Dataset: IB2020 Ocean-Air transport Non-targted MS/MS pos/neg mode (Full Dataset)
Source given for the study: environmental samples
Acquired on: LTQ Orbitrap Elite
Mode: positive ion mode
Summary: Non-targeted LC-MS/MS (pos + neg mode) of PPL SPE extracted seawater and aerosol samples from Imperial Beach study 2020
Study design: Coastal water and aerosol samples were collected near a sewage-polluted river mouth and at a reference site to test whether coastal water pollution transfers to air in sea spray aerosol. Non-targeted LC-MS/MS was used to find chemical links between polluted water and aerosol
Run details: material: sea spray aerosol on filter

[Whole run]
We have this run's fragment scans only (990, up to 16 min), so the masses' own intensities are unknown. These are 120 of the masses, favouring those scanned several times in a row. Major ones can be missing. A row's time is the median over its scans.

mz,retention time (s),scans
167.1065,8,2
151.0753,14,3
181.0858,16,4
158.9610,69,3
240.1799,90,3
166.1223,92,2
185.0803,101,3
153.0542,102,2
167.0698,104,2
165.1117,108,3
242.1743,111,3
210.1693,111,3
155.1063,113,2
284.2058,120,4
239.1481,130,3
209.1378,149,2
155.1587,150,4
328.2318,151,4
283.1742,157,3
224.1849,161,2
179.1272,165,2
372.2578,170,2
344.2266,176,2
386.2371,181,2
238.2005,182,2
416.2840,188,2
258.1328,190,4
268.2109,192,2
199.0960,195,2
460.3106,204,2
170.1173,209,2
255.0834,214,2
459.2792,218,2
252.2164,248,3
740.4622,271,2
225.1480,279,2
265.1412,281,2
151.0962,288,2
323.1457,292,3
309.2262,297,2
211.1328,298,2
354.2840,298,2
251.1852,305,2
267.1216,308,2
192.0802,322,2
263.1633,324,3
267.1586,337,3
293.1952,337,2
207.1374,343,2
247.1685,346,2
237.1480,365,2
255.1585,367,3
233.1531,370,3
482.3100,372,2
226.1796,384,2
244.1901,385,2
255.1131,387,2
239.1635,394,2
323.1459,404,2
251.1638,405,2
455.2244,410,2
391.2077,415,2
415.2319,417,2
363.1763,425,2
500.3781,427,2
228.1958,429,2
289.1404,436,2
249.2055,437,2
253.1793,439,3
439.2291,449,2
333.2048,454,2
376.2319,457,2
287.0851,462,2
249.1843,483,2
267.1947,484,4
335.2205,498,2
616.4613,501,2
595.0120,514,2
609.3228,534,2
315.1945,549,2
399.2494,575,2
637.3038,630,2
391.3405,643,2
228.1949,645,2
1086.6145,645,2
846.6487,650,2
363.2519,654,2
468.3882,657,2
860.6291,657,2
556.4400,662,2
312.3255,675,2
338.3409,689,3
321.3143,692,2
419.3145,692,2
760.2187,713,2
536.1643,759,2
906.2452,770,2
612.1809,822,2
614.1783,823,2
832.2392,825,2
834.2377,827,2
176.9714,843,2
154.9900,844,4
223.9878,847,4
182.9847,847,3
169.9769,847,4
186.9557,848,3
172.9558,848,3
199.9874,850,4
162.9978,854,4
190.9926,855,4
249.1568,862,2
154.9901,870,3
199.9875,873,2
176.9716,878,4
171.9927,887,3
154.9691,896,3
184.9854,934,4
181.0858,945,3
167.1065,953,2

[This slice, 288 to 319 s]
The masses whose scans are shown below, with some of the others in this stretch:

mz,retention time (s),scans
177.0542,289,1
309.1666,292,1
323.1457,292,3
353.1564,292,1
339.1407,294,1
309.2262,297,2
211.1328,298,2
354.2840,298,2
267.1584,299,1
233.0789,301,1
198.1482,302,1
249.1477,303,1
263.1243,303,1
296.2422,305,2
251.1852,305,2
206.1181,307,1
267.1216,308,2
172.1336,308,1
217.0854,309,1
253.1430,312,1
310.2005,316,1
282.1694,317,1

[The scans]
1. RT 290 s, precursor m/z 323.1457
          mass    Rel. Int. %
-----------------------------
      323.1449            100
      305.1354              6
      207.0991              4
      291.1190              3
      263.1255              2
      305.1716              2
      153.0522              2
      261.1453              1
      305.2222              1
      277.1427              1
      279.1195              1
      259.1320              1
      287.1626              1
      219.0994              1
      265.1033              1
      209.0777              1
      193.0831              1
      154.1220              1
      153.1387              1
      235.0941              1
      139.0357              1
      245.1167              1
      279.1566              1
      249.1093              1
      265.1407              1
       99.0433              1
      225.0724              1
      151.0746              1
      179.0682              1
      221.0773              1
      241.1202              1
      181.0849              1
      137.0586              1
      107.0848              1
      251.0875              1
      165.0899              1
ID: Likely formula C15H24O6 ([M+Na]+, ion C15H24NaO6+). A better scan would help confirm this. Confidence 0.86.
Assigned peaks:
  323.1449 C15H24NaO6+ precursor
  305.1354 C15H22NaO5+
  291.1190 C14H20NaO5+
  279.1566 C14H24NaO4+
  279.1195 C13H20NaO5+
  265.1407 C13H22NaO4+
  265.1033 C12H18NaO5+
  261.1453 C14H22NaO3+
  251.0875 C11H16NaO5+
  249.1093 C12H18NaO4+
  245.1167 C15H17O3+
  235.0941 C11H16NaO4+
  225.0724 C9H14NaO5+
  221.0773 C10H14NaO4+
  209.0777 C9H14NaO4+
  207.0991 C10H16NaO3+
  193.0831 C9H14NaO3+
  181.0849 C10H13O3+
  179.0682 C8H12NaO3+
  165.0899 C10H13O2+
  153.0522 C6H10NaO3+
  151.0746 C9H11O2+
  139.0357 C5H8NaO3+
  137.0586 C8H9O2+
  107.0848 C8H11+
  99.0433 C5H7O2+

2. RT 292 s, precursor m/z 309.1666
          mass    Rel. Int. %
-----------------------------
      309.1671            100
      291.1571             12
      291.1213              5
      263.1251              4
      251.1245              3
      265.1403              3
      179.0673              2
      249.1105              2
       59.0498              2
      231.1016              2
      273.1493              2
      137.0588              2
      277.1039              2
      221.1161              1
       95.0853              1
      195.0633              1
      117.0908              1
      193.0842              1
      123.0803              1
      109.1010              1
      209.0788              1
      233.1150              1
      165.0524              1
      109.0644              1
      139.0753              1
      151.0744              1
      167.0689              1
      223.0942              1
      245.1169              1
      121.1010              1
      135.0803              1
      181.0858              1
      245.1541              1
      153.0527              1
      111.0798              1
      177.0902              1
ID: Ion formula C15H26NaO5+; adduct and structure open. This ion alone may not settle the call.

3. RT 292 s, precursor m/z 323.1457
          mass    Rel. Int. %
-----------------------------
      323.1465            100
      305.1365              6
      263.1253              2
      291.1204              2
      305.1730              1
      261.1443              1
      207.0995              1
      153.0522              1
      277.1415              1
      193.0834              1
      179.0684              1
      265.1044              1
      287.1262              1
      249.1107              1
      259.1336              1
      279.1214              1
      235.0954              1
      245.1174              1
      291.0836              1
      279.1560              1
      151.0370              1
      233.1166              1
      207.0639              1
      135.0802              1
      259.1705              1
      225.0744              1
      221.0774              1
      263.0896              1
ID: Best ion formula, uncertain: C15H24NaO6+. A better scan would help confirm this.

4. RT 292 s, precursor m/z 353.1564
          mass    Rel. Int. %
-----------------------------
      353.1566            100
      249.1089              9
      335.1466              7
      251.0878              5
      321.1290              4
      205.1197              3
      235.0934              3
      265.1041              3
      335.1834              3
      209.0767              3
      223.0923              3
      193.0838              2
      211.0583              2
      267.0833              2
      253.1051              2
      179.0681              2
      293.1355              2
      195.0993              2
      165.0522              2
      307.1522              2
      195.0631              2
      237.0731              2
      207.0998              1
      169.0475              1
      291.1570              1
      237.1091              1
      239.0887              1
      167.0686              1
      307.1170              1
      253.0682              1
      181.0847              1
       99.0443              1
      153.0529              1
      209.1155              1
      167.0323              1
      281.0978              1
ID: Best ion formula, uncertain: C16H26NaO7+. Confidence 0.56.
Assigned peaks:
  353.1566 C16H26NaO7+ precursor
  321.1290 C15H22NaO6+
  293.1355 C14H22NaO5+
  281.0978 C12H18NaO6+
  267.0833 C11H16NaO6+
  265.1041 C12H18NaO5+
  253.1051 C13H17O5+
  253.0682 C10H14NaO6+
  251.0878 C11H16NaO5+
  249.1089 C12H18NaO4+
  239.0887 C10H16NaO5+
  237.1091 C11H18NaO4+
  237.0731 C10H14NaO5+
  235.0934 C11H16NaO4+
  223.0923 C10H16NaO4+
  209.1155 C12H17O3+
  209.0767 C9H14NaO4+
  207.0998 C12H15O3+
  205.1197 C11H18NaO2+
  195.0993 C9H16NaO3+
  193.0838 C9H14NaO3+
  181.0847 C10H13O3+
  179.0681 C8H12NaO3+
  167.0323 C8H7O4+
  165.0522 C7H10NaO3+
  99.0443 C5H7O2+

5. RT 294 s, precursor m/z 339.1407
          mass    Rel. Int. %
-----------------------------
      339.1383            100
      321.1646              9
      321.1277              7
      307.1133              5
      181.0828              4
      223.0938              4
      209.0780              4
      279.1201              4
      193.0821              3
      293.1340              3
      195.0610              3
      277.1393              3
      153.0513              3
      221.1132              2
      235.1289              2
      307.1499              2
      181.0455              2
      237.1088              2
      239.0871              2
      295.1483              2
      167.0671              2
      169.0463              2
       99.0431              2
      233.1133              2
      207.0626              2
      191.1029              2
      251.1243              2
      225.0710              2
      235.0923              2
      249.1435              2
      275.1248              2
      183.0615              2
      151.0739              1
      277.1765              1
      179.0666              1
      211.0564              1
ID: Likely formula C15H24O7 ([M+Na]+, ion C15H24NaO7+). Confidence 0.78.
Assigned peaks:
  339.1383 C15H24NaO7+ precursor
  307.1133 C14H20NaO6+
  293.1340 C14H22NaO5+
  279.1201 C13H20NaO5+
  277.1393 C14H22NaO4+
  275.1248 C14H20NaO4+
  251.1243 C12H20NaO4+
  237.1088 C11H18NaO4+
  235.1289 C12H20NaO3+
  235.0923 C11H16NaO4+
  233.1133 C12H18NaO3+
  223.0938 C10H16NaO4+
  221.1132 C11H18NaO3+
  211.0564 C8H12NaO5+
  209.0780 C9H14NaO4+
  207.0626 C9H12NaO4+
  193.0821 C9H14NaO3+
  191.1029 C10H16NaO2+
  183.0615 C7H12NaO4+
  181.0828 C8H14NaO3+
  181.0455 C7H10NaO4+
  179.0666 C8H12NaO3+
  169.0463 C6H10NaO4+
  167.0671 C7H12NaO3+
  153.0513 C6H10NaO3+
  151.0739 C9H11O2+
  99.0431 C5H7O2+

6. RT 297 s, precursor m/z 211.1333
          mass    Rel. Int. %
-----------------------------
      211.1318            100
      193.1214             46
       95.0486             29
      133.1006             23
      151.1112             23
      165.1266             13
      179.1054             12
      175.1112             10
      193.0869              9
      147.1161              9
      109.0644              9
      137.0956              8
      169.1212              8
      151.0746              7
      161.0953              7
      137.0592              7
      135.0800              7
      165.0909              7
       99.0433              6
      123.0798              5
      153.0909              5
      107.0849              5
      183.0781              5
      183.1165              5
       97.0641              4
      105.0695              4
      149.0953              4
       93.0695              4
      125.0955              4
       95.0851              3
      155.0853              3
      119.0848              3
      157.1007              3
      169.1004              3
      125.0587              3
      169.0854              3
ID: Neutral losses: 2 H2O to 175.1112, C2H6O to 165.0909, C2H4O2 to 151.1112. By mass alone: 169.1212 C10H17O2+, 169.1004 C13H13+, 169.0854 C9H13O3+, 165.1266 C11H17O+, 157.1007 C12H13+, 155.0853 C12H11+, 153.0909 C9H13O2+, 151.1112 C10H15O+, 149.0953 C10H13O+, 147.1161 C11H15+, 137.0956 C9H13O+, 137.0592 C8H9O2+, 135.0800 C9H11O+, 133.1006 C10H13+, 125.0955 C8H13O+, 123.0798 C8H11O+, 119.0848 C9H11+, 109.0644 C7H9O+, 107.0849 C8H11+, 105.0695 C8H9+, 99.0433 C5H7O2+, 97.0641 C6H9O+, 95.0851 C7H11+, 95.0486 C6H7O+, 93.0695 C7H9+.

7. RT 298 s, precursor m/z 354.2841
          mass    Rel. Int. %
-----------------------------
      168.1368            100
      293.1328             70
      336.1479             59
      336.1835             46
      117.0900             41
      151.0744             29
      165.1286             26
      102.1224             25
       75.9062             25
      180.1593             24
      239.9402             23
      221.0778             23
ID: Ion formula C17H40NO6+; adduct and structure open. A better scan would help confirm this.

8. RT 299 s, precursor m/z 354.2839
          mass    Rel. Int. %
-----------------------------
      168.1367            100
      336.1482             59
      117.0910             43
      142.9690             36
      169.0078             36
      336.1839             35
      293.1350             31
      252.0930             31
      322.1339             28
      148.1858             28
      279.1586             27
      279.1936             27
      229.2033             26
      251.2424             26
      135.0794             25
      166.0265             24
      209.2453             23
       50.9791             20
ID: Ion formula C17H40NO6+; adduct and structure open. A better scan would help confirm this.

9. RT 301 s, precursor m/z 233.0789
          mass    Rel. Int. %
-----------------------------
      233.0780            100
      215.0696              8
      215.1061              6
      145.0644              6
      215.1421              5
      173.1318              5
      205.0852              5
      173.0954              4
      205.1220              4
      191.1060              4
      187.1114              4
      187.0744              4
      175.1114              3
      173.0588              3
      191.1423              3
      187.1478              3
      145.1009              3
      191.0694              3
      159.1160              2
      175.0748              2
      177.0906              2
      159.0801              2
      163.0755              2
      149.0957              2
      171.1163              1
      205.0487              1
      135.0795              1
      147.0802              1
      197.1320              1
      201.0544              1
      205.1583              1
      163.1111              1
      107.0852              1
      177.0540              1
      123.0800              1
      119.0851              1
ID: Best ion formula, uncertain: C11H14NaO4+.

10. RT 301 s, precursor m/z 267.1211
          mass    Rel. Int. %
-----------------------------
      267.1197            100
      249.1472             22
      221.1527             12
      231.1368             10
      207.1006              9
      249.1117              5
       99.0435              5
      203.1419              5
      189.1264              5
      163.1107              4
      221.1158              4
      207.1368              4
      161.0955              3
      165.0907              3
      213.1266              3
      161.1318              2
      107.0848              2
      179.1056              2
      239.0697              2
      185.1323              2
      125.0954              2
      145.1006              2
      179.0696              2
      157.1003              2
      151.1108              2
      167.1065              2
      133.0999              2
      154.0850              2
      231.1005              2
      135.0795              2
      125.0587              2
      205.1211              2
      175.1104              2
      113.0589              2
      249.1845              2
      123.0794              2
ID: Neutral losses: CH2O2 to 221.1158, C2H4O2 to 207.1006. By mass alone: 167.1065 C10H15O2+, 165.0907 C10H13O2+, 163.1107 C11H15O+, 161.1318 C12H17+, 157.1003 C12H13+, 151.1108 C10H15O+, 145.1006 C11H13+, 135.0795 C9H11O+, 125.0954 C8H13O+, 113.0589 C6H9O2+, 107.0848 C8H11+, 99.0435 C5H7O2+.

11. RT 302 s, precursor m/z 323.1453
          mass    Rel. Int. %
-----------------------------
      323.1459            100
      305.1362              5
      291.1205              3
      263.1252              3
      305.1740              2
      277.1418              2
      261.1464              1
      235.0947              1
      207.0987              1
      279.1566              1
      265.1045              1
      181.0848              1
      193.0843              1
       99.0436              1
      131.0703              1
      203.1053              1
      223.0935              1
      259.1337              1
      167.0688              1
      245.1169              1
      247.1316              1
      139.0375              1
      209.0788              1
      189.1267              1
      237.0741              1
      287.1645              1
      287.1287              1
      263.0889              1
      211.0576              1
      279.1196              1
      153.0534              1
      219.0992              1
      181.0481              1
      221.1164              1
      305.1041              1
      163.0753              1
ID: Likely formula C15H24O6 ([M+Na]+, ion C15H24NaO6+). A better scan would help confirm this. Confidence 0.88.
Assigned peaks:
  323.1459 C15H24NaO6+ precursor
  279.1566 C14H24NaO4+
  279.1196 C13H20NaO5+
  265.1045 C12H18NaO5+
  263.1252 C13H20NaO4+
  263.0889 C12H16NaO5+
  247.1316 C15H19O3+
  245.1169 C15H17O3+
  235.0947 C13H15O4+
  223.0935 C10H16NaO4+
  221.1164 C13H17O3+
  219.0992 C11H16NaO3+
  211.0576 C8H12NaO5+
  207.0987 C10H16NaO3+
  203.1053 C13H15O2+
  193.0843 C11H13O3+
  189.1267 C13H17O+
  181.0848 C10H13O3+
  181.0481 C9H9O4+
  167.0688 C9H11O3+
  163.0753 C10H11O2+
  153.0534 C8H9O3+
  139.0375 C7H7O3+
  131.0703 C6H11O3+
  99.0436 C5H7O2+

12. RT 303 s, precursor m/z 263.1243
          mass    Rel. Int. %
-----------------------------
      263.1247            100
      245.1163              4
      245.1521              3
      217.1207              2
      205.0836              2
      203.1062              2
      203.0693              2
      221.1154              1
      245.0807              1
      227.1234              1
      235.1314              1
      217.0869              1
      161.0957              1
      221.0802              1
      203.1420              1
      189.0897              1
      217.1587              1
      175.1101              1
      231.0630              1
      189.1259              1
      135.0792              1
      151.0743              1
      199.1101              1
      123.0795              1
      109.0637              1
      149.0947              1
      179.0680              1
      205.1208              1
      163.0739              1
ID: Ion formula C13H20NaO4+; adduct and structure open. This ion alone may not settle the call.

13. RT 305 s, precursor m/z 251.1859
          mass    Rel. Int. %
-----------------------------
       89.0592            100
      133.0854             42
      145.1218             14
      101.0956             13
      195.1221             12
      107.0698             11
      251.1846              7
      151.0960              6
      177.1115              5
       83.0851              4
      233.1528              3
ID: By mass alone: 151.0960 C6H15O4+, 145.1218 C8H17O2+, 133.0854 C6H13O3+, 107.0698 C4H11O3+, 101.0956 C6H13O+, 89.0592 C4H9O2+.

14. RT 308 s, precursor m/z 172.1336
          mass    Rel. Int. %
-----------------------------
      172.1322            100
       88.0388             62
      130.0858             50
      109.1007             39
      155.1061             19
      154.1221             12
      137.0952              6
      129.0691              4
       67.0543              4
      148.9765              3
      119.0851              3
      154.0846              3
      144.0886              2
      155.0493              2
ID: Neutral losses: NH3 to 155.1061, H2O to 154.1221, C3H6 to 130.0858. By mass alone: 155.1061 C9H15O2+, 154.1221 C9H16NO+, 130.0858 C6H12NO2+, 109.1007 C8H13+, 88.0388 C3H6NO2+, 67.0543 C5H7+.

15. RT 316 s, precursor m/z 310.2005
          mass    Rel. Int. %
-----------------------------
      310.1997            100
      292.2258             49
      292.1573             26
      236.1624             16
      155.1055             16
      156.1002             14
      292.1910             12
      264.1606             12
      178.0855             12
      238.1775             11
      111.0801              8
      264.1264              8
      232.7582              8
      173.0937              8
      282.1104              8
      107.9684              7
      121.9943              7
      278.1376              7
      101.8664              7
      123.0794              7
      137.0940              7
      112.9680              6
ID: Best ion formula, uncertain: C17H28NO4+.

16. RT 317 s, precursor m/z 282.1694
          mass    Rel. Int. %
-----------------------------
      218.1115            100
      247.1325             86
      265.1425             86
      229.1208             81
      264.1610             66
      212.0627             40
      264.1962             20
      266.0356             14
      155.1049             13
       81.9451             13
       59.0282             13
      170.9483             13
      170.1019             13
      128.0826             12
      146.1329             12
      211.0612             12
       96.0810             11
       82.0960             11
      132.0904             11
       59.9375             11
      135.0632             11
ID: Neutral losses: NH3 to 265.1425, H2O + NH3 to 247.1325.

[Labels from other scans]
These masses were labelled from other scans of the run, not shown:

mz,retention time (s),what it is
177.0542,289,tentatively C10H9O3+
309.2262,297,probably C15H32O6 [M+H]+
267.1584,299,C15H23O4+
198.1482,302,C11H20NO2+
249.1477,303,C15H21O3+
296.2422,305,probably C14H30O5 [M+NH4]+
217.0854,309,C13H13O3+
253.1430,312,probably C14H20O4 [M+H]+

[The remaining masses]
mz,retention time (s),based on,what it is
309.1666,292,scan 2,probably C15H26NaO5+
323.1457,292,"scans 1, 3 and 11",probably C15H24O6 [M+Na]+
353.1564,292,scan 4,tentatively C16H26NaO7+
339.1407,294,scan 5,probably C15H24O7 [M+Na]+
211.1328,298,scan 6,no label
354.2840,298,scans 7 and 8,probably C17H40NO6+
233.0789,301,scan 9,tentatively C11H14NaO4+
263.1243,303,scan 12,probably C13H20NaO4+
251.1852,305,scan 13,no label
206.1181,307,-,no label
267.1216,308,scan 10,no label
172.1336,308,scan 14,no label
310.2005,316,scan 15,tentatively C17H28NO4+
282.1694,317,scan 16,no label